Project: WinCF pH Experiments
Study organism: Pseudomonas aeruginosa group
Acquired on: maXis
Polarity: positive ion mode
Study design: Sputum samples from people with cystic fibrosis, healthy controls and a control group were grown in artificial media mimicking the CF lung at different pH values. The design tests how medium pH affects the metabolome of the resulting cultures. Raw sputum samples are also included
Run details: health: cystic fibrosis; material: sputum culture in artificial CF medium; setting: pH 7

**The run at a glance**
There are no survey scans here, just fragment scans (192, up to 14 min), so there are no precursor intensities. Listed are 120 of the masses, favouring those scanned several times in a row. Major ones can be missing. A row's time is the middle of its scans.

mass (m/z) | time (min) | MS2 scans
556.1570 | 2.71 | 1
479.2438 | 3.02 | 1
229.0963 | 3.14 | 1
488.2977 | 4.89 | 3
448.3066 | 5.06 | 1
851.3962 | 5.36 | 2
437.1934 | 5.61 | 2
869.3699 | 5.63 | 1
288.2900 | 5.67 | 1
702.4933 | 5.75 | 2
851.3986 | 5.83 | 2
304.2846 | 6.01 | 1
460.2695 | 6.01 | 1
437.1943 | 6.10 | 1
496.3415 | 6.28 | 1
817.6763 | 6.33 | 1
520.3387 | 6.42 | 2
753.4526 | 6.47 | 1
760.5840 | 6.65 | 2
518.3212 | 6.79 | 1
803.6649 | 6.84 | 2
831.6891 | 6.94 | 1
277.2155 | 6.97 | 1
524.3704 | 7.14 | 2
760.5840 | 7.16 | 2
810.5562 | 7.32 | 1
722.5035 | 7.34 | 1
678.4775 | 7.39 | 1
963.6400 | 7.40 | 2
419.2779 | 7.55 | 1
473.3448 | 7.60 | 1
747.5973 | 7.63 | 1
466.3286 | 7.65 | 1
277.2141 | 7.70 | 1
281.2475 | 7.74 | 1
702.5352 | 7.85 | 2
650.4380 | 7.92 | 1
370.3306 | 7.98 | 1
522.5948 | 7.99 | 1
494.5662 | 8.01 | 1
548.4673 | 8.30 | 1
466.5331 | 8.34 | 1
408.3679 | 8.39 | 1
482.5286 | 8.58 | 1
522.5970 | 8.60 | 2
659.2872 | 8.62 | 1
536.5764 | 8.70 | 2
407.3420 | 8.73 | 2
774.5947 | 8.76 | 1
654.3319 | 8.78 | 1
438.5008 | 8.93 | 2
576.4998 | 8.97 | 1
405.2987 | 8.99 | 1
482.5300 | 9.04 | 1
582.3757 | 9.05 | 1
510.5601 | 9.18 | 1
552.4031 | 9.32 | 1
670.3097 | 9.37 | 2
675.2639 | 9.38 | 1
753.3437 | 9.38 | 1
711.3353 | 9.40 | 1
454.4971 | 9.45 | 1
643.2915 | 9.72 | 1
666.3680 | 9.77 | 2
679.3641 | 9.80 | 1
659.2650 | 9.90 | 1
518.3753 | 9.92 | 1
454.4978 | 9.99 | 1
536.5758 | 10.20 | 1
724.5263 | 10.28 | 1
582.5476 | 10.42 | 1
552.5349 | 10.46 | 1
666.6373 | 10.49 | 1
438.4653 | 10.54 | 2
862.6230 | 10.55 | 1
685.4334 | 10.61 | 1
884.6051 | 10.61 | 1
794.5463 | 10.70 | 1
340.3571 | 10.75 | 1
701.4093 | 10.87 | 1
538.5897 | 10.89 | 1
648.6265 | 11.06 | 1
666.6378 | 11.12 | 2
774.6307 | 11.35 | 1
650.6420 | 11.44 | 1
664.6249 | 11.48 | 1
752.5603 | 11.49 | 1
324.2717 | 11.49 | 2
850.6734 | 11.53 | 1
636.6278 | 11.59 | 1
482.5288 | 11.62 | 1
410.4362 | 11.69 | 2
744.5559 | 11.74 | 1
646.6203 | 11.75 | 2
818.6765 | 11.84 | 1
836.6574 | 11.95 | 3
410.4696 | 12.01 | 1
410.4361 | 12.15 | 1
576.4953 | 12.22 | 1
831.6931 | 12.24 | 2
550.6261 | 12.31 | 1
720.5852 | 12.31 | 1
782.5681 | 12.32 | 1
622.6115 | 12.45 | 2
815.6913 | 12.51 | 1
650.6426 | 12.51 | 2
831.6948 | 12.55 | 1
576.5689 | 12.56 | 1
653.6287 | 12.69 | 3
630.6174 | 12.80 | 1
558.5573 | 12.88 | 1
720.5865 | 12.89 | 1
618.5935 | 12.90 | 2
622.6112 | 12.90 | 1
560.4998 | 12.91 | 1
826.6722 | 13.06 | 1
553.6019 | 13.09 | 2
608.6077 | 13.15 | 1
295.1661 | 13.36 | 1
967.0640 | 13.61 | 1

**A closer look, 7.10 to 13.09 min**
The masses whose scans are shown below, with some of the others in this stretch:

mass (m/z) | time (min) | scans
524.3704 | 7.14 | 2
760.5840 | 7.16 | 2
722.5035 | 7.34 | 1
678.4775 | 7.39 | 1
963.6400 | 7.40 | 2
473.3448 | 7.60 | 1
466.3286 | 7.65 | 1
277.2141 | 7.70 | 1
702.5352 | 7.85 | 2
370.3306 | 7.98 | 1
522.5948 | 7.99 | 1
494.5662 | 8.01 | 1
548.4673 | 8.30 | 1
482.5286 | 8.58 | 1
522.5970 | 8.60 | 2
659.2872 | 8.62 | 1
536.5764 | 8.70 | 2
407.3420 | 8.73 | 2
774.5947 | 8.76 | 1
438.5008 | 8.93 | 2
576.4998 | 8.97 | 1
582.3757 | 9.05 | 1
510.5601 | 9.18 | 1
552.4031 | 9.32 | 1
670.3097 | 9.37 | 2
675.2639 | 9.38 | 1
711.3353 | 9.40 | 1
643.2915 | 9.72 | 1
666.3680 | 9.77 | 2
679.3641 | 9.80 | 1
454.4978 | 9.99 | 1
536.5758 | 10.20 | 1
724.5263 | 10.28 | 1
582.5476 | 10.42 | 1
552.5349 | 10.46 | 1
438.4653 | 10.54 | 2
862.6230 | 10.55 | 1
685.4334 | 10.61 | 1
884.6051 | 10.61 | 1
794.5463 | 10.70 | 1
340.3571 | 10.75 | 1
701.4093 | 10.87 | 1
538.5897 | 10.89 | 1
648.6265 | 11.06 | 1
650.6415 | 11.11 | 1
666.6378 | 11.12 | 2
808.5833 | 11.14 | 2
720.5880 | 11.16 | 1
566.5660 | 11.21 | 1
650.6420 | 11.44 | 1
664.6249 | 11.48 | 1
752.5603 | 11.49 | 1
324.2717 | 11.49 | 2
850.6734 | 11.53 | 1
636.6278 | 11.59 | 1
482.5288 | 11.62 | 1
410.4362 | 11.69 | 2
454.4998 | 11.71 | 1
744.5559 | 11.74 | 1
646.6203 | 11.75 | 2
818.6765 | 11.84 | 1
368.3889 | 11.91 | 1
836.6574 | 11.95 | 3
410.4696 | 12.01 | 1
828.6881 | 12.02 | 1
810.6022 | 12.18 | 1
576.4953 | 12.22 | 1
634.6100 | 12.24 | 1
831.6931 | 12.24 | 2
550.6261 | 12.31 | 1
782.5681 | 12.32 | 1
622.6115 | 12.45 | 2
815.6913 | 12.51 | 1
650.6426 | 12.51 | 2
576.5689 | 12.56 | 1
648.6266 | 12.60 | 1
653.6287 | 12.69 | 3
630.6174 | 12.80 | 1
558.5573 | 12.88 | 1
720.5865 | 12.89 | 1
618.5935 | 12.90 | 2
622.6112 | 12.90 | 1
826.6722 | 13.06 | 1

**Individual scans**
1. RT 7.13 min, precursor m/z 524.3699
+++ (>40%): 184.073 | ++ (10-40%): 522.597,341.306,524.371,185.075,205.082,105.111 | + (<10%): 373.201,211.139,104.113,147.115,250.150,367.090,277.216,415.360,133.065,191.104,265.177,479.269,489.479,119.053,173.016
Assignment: The ion is C26H55NO7P+. (p = 0.98).
Fragment ions: 133.065 C9H9O+ | 277.216 C18H29O2+ | 341.306 C21H41O3+ (C5H14NO4P lost) | 524.371 C26H55NO7P+ precursor

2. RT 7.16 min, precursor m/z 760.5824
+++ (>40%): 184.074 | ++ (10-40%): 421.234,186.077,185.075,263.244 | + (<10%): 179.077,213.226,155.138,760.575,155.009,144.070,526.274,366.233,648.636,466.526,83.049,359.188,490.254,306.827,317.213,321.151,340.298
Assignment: phosphatidylcholine; PC 34:1; C42H82NO8P; [M+H]+.
Fragment ions: 83.049 C5H7O+ | 155.009 C3H8O5P+ | 340.298 C24H38N+ | 421.234 C20H38O7P+

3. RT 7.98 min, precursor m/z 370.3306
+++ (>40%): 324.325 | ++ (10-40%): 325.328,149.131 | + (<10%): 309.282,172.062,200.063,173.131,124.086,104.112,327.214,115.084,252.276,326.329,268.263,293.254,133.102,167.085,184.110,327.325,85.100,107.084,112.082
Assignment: The ion is C22H44NO3+. (p = 0.96).
Fragment ions: 107.084 C8H11+ | 133.102 C10H13+ | 149.131 C11H17+ | 268.263 C17H34NO+ (C5H10O2 lost) | 324.325 C21H42NO+ (CH2O2 lost) | 327.325 C21H43O2+ (HNCO lost)

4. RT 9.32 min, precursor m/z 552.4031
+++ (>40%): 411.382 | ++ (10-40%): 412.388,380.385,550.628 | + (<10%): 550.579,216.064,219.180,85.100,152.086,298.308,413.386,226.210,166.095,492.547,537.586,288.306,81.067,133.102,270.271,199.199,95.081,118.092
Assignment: Lipid: LPE 23:0 (C28H58NO7P, [M+H]+).
Fragment ions: 133.102 C10H13+ | 411.382 C26H51O3+ (C2H8NO4P lost)

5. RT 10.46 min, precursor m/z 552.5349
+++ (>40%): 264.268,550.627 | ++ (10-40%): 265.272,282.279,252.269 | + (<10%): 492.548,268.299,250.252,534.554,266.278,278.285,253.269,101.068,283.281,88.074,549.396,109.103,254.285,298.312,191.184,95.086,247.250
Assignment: Level 3: Cer 18:1;O2/17:0 | C35H69NO3 | [M+H]+.
Fragment ions: 95.086 C7H11+ | 250.252 C17H32N+ | 252.269 C17H34N+ | 254.285 C17H36N+ | 264.268 C18H34N+ | 268.299 C18H38N+ | 278.285 C19H36N+ | 282.279 C18H36NO+ | 298.312 C19H40NO+

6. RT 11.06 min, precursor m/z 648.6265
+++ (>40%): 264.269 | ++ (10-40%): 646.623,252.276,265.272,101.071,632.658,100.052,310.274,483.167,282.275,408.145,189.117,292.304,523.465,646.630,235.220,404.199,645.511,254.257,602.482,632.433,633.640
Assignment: Best ion formula, uncertain: C42H82NO3+. Much of the strong signal is not assigned to this ion.

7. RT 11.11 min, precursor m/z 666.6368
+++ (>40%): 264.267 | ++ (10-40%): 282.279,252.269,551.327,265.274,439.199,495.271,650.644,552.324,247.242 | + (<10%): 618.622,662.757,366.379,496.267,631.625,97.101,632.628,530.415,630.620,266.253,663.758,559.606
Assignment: Likely the lipid Cer 42:1;O3 (C42H83NO4, [M+H]+). (p = 0.75).
Fragment ions: 97.101 C7H13+ | 247.242 C18H31+ | 252.269 C17H34N+ | 264.267 C18H34N+ | 282.279 C18H36NO+ | 630.620 C42H80NO2+ (2 H2O lost)

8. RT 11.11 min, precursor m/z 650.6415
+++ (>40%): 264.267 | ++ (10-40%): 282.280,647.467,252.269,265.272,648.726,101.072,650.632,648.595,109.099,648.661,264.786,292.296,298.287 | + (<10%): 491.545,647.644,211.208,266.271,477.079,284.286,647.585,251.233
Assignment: The fragments point to ceramide: Cer 18:1;O2/24:0, C42H83NO3, [M+H]+.
Fragment ions: 252.269 C17H34N+ | 264.267 C18H34N+ | 282.280 C18H36NO+

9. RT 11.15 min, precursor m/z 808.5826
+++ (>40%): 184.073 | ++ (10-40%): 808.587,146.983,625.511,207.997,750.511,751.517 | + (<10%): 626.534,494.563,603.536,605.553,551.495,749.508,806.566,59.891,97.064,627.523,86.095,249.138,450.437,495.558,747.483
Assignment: Ion C46H83NO8P+, likely [M+H]+ of C46H82NO8P; structure open. (p = 0.82).
Fragment ions: 97.064 C6H9O+ | 146.983 C4H4O4P+ | 494.563 C34H72N+ | 603.536 C39H71O4+ | 749.508 C43H74O8P+ (C3H9N lost) | 751.517 C42H74NO8P+• | 808.587 C46H83NO8P+ precursor

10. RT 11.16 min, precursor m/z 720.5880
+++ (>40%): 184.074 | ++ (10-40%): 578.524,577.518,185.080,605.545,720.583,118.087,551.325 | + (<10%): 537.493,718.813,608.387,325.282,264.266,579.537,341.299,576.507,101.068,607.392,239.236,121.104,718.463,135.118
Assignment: ether phosphatidylcholine; PC O-32:0; C40H82NO7P; [M+H]+. Only the total of carbons and double bonds is known.
Fragment ions: 118.087 C5H12NO2+ | 185.080 C9H13O4+ | 239.236 C16H31O+ | 577.518 C37H69O4+ | 578.524 C33H73NO4P+ (C7H10O3 lost) | 579.537 C37H71O4+ | 720.583 C40H83NO7P+ precursor

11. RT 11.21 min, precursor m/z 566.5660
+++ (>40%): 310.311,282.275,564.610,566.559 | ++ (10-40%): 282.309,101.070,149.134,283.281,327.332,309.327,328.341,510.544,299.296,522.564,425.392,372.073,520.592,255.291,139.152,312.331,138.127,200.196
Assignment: Low-mass fragments fit 138.127 C9H16N+, 101.070 C4H9N2O+. No formula scored well. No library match.

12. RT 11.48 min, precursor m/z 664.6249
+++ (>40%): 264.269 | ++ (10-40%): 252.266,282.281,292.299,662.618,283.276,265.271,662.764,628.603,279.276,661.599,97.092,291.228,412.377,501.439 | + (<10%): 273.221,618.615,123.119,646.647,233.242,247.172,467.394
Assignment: Ion C42H82NO4+, likely [M+H]+ of C42H81NO4; structure open.

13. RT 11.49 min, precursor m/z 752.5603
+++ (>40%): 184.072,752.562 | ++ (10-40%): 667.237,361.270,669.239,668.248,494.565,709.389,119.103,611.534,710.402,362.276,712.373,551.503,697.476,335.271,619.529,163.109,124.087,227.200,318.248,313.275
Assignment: Best ion formula, uncertain: C43H79NO7P+.

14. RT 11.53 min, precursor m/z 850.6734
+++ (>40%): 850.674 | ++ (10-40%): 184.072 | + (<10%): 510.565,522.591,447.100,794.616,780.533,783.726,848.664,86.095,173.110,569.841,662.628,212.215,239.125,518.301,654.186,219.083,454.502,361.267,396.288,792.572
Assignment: Level 3: PC O-42:5 | C50H92NO7P | [M+H]+.

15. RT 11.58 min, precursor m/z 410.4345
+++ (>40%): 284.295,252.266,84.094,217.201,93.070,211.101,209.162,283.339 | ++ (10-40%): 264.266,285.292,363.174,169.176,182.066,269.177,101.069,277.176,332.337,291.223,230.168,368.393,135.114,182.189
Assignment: Best ion formula, uncertain: C27H56NO+. A better scan would help confirm this.

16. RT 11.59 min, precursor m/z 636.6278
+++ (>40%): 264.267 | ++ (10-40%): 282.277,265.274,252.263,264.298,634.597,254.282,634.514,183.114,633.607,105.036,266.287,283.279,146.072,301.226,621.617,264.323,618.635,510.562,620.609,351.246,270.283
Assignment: Level 3: Cer 18:1;O2/23:0 | C41H81NO3 | [M+H]+. Double-bond positions are not determined.
Fragment ions: 254.282 C17H36N+ | 264.267 C18H34N+ | 510.562 C34H72NO+ (C7H10O2 lost)

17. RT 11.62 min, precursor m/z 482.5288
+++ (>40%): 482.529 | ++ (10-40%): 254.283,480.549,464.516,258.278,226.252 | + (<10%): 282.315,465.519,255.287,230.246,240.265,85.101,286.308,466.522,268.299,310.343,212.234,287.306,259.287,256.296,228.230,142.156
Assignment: Ion C32H68NO+, likely [M+H]+ of C32H67NO; structure open. (p = 0.84).
Candidates for C32H67NO [M+H]+, with the chance of each: 0.26 N-hexadecylhexadecan-1-amine oxide, CCCCCCCCCCCCCCCC[NH+]([O-])CCCCCCCCCCCCCCCC | 0.05 CCCCCCCCCCCCCCCCCC[NH+]([O-])CCCCCCCCCCCCCC (in silico) | 0.69 not listed
Fragment ions: 85.101 C6H13+ | 226.252 C15H32N+ | 254.283 C17H36N+ | 258.278 C16H36NO+ | 268.299 C18H38N+ | 282.315 C19H40N+ | 464.516 C32H66N+ (H2O lost) | 482.529 C32H68NO+ precursor

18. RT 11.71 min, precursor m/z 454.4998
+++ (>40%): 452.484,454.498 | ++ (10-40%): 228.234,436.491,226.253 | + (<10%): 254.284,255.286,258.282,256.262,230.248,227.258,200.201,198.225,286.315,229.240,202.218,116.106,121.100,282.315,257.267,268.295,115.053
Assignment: Ion C30H64NO+, likely [M+H]+ of C30H63NO; structure open.

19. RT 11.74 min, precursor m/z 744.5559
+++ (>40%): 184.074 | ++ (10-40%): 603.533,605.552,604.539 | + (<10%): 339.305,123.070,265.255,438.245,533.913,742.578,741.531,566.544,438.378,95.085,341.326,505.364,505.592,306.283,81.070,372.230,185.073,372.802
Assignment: Best ion formula, uncertain: C41H79NO8P+. (p = 0.84).
Fragment ions: 81.070 C6H9+ | 95.085 C7H11+ | 339.305 C25H39+ | 505.364 C27H54O6P+ | 603.533 C39H71O4+ (C2H8NO4P lost) | 604.539 C35H75NO4P+ (C6H4O4 lost) | 605.552 C39H73O4+ (C2H6NO4P lost)

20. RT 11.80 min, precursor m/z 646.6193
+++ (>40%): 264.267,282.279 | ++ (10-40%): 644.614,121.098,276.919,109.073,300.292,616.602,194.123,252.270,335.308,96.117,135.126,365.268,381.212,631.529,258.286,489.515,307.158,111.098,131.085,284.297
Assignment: Low-mass fragments fit 131.085 C10H11+. No formula scored well. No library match.

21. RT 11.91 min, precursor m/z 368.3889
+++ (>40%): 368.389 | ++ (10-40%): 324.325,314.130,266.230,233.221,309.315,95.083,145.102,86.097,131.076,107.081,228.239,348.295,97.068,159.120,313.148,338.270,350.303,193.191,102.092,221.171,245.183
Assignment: Best ion formula, uncertain: C24H50NO+.

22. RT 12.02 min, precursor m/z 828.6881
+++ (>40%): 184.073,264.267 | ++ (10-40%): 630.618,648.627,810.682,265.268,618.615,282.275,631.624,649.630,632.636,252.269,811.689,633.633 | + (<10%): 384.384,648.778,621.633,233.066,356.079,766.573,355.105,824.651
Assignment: [M+H]+ of PC O-40:2, C48H94NO7P (rule-based lipid annotation).
Fragment ions: 252.269 C17H34N+ | 264.267 C18H34N+ | 384.384 C24H50NO2+ | 618.615 C41H80NO2+ | 621.633 C45H81+ | 630.618 C42H80NO2+ (C6H15O5P lost) | 632.636 C42H82NO2+ (C6H13O5P lost) | 633.633 C46H81+ | 648.627 C42H82NO3+ (C6H13O4P lost)

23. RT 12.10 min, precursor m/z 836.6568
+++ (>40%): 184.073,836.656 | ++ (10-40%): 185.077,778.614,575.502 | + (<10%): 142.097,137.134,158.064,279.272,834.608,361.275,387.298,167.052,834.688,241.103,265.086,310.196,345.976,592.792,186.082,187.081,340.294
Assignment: Best ion formula, uncertain: C49H91NO7P+. A better scan would help confirm this. (p = 0.72).
Fragment ions: 265.086 C17H13O3+ | 361.275 C23H37O3+ | 575.502 C37H67O4+ | 778.614 C46H85NO6P+ (C3H6O lost) | 836.656 C49H91NO7P+ precursor

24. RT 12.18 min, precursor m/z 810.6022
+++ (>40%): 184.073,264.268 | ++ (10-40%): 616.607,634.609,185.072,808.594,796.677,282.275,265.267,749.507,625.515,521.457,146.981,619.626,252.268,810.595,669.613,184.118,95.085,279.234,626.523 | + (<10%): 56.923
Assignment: Likely the lipid PC 38:4 (C46H84NO8P, [M+H]+). (p = 0.75).
Fragment ions: 95.085 C7H11+ | 252.268 C17H34N+ | 264.268 C18H34N+ | 521.457 C33H61O4+ | 626.523 C37H73NO4P+ (C9H12O4 lost) | 634.609 C41H80NO3+ (C5H5O5P lost) | 810.595 C46H85NO8P+ precursor

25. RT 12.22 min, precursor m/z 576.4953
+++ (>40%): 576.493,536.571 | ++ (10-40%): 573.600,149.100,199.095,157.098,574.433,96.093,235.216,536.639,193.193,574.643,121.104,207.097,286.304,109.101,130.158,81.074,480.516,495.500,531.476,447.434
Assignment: Best ion formula, uncertain: C34H67NNaO4+. Another ion of the same compound would help confirm this.

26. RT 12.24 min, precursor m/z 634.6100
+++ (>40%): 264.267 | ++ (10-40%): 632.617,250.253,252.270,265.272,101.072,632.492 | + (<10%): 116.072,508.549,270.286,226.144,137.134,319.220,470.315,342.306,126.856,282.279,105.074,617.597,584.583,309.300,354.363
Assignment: Fragments are those of a ceramide. Mass fits Cer 18:1;O2/23:1, C41H79NO3, as [M+H]+.
Fragment ions: 226.144 C12H20NO3+ | 250.253 C17H32N+ | 252.270 C17H34N+ | 264.267 C18H34N+ | 282.279 C18H36NO+

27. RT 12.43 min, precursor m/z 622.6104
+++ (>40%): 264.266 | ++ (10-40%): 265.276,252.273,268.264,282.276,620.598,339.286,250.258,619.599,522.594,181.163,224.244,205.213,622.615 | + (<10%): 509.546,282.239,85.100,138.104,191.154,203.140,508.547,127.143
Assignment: Lipid: Cer 18:1;O2/22:0 (C40H79NO3, [M+H]+).
Fragment ions: 268.264 C17H34NO+ | 508.547 C34H70NO+ (C6H10O2 lost) | 522.594 C36H76N+ (C4H4O3 lost) | 622.615 C40H80NO3+ precursor

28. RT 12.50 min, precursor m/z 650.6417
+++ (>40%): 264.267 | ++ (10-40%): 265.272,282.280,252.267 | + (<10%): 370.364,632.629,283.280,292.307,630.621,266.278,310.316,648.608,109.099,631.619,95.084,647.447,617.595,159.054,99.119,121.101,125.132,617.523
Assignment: The fragments point to ceramide: Cer 18:1;O2/24:0, C42H83NO3, [M+H]+. Double-bond positions are not determined.
Fragment ions: 264.267 C18H34N+ | 282.280 C18H36NO+ | 632.629 C42H82NO2+ (H2O lost)

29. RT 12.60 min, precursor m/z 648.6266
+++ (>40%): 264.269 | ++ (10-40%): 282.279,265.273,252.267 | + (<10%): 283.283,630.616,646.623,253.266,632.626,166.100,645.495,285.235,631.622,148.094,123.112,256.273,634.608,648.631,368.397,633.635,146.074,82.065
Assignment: ceramide; Cer 18:1;O2/24:1; C42H81NO3; [M+H]+.
Fragment ions: 252.267 C17H34N+ | 264.269 C18H34N+ | 282.279 C18H36NO+ | 630.616 C42H80NO2+ (H2O lost)

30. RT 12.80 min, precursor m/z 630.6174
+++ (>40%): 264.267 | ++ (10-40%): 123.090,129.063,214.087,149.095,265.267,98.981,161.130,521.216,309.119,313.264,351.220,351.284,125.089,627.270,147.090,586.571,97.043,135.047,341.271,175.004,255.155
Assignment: Fragments are those of a ceramide. Mass fits Cer 18:1;O2/24:1, C42H81NO3, as [M+H-H2O]+.
Fragment ions: 149.095 C10H13O+ | 264.267 C18H34N+ | 586.571 C40H74O2+•

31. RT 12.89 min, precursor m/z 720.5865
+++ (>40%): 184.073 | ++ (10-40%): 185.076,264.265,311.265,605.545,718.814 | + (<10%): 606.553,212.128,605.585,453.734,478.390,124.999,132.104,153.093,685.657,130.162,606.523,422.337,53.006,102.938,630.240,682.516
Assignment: [M+H]+ of PC O-32:0, C40H82NO7P (rule-based lipid annotation).
Fragment ions: 212.128 C11H18NO3+ | 422.337 C22H49NO4P+ | 606.523 C34H73NO5P+ (C6H10O2 lost)

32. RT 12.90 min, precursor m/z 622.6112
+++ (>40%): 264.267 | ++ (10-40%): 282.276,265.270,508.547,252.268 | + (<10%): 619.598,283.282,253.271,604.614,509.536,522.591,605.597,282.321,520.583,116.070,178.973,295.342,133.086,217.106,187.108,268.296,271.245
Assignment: Lipid: Cer 18:1;O2/22:0 (C40H79NO3, [M+H]+).
Fragment ions: 116.070 C5H10NO2+ | 252.268 C17H34N+ | 264.267 C18H34N+ | 508.547 C34H70NO+ (C6H10O2 lost) | 520.583 C36H74N+ (C4H6O3 lost)

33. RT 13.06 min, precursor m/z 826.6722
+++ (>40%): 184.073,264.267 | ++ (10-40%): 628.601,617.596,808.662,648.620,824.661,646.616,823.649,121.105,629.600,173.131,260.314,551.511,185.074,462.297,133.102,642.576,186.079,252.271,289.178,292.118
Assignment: [M+H]+ of PC O-40:3, C48H92NO7P (rule-based lipid annotation).
Fragment ions: 133.102 C10H13+ | 264.267 C18H34N+ | 289.178 C18H25O3+ | 462.297 C23H45NO6P+ | 617.596 C38H82O3P+ | 628.601 C42H78NO2+ (C6H15O5P lost) | 808.662 C48H91NO6P+ (H2O lost)

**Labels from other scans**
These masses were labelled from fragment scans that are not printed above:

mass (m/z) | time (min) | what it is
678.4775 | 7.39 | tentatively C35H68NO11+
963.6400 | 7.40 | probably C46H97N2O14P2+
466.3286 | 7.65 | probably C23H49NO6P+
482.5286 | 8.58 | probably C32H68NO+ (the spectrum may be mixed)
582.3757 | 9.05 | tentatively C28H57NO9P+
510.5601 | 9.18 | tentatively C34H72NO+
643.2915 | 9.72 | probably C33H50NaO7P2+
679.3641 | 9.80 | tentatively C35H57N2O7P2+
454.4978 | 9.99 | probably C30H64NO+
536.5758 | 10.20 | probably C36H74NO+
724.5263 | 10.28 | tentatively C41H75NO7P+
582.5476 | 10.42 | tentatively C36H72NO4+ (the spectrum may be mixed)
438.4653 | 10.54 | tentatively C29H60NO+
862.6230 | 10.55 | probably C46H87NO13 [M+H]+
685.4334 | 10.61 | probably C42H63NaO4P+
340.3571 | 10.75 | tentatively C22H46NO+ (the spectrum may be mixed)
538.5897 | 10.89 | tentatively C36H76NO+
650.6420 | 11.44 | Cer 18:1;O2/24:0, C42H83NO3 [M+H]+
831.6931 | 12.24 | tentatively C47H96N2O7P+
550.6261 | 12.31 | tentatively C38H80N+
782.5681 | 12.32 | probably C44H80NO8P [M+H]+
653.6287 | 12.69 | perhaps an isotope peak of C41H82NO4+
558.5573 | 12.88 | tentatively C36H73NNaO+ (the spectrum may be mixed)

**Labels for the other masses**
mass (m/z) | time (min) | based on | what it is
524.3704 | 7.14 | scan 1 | C26H55NO7P+
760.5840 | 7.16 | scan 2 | PC 34:1, C42H82NO8P [M+H]+
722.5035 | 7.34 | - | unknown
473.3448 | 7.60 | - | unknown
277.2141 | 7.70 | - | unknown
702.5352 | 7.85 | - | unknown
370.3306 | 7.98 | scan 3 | C22H44NO3+
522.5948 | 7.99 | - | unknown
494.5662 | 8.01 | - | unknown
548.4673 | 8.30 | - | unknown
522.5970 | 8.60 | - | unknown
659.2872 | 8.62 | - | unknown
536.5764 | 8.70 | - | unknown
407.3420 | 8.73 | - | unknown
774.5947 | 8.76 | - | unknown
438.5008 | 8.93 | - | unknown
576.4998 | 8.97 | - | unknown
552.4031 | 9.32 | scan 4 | LPE 23:0, C28H58NO7P [M+H]+
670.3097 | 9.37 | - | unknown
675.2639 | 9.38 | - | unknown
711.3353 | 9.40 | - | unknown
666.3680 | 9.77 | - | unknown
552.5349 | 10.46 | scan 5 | Cer 18:1;O2/17:0, C35H69NO3 [M+H]+
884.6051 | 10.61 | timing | probably [M+Na]+ of the molecule that gives 862.6230 (C46H87NO13)
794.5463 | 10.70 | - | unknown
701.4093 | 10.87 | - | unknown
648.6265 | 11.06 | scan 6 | tentatively C42H82NO3+ (the spectrum may be mixed)
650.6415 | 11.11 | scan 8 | Cer 18:1;O2/24:0, C42H83NO3 [M+H]+
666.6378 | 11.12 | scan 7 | likely Cer 42:1;O3, C42H83NO4 [M+H]+
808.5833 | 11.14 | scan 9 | probably C46H82NO8P [M+H]+
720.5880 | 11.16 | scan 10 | PC O-32:0, C40H82NO7P [M+H]+
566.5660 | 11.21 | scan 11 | unknown
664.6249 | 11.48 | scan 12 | probably C42H81NO4 [M+H]+
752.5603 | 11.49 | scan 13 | tentatively C43H79NO7P+
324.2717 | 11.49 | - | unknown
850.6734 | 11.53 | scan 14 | PC O-42:5, C50H92NO7P [M+H]+
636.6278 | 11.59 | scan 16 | Cer 18:1;O2/23:0, C41H81NO3 [M+H]+
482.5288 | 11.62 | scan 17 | probably C32H67NO [M+H]+
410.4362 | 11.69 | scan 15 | tentatively C27H56NO+
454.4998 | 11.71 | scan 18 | probably C30H63NO [M+H]+
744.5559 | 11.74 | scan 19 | tentatively C41H79NO8P+
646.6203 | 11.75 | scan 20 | unknown
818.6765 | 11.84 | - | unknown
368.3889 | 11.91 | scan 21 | tentatively C24H50NO+
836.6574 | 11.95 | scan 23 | tentatively C49H91NO7P+
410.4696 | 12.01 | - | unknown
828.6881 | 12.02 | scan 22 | PC O-40:2, C48H94NO7P [M+H]+
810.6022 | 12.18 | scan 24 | likely PC 38:4, C46H84NO8P [M+H]+
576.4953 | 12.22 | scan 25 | tentatively C34H67NNaO4+
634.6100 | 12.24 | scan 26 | Cer 18:1;O2/23:1, C41H79NO3 [M+H]+
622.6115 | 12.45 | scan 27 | Cer 18:1;O2/22:0, C40H79NO3 [M+H]+
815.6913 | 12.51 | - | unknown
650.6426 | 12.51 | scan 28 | Cer 18:1;O2/24:0, C42H83NO3 [M+H]+
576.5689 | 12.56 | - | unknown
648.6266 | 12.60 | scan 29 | Cer 18:1;O2/24:1, C42H81NO3 [M+H]+
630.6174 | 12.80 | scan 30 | Cer 18:1;O2/24:1, C42H81NO3 [M+H-H2O]+
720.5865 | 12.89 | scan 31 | PC O-32:0, C40H82NO7P [M+H]+
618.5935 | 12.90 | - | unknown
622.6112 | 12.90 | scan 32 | Cer 18:1;O2/22:0, C40H79NO3 [M+H]+
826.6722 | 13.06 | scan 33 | PC O-40:3, C48H92NO7P [M+H]+

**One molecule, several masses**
- At 10.55 min, 2 masses probably come from one molecule, C46H87NO13: 862.6230 [M+H]+ and 884.6051 [M+Na]+.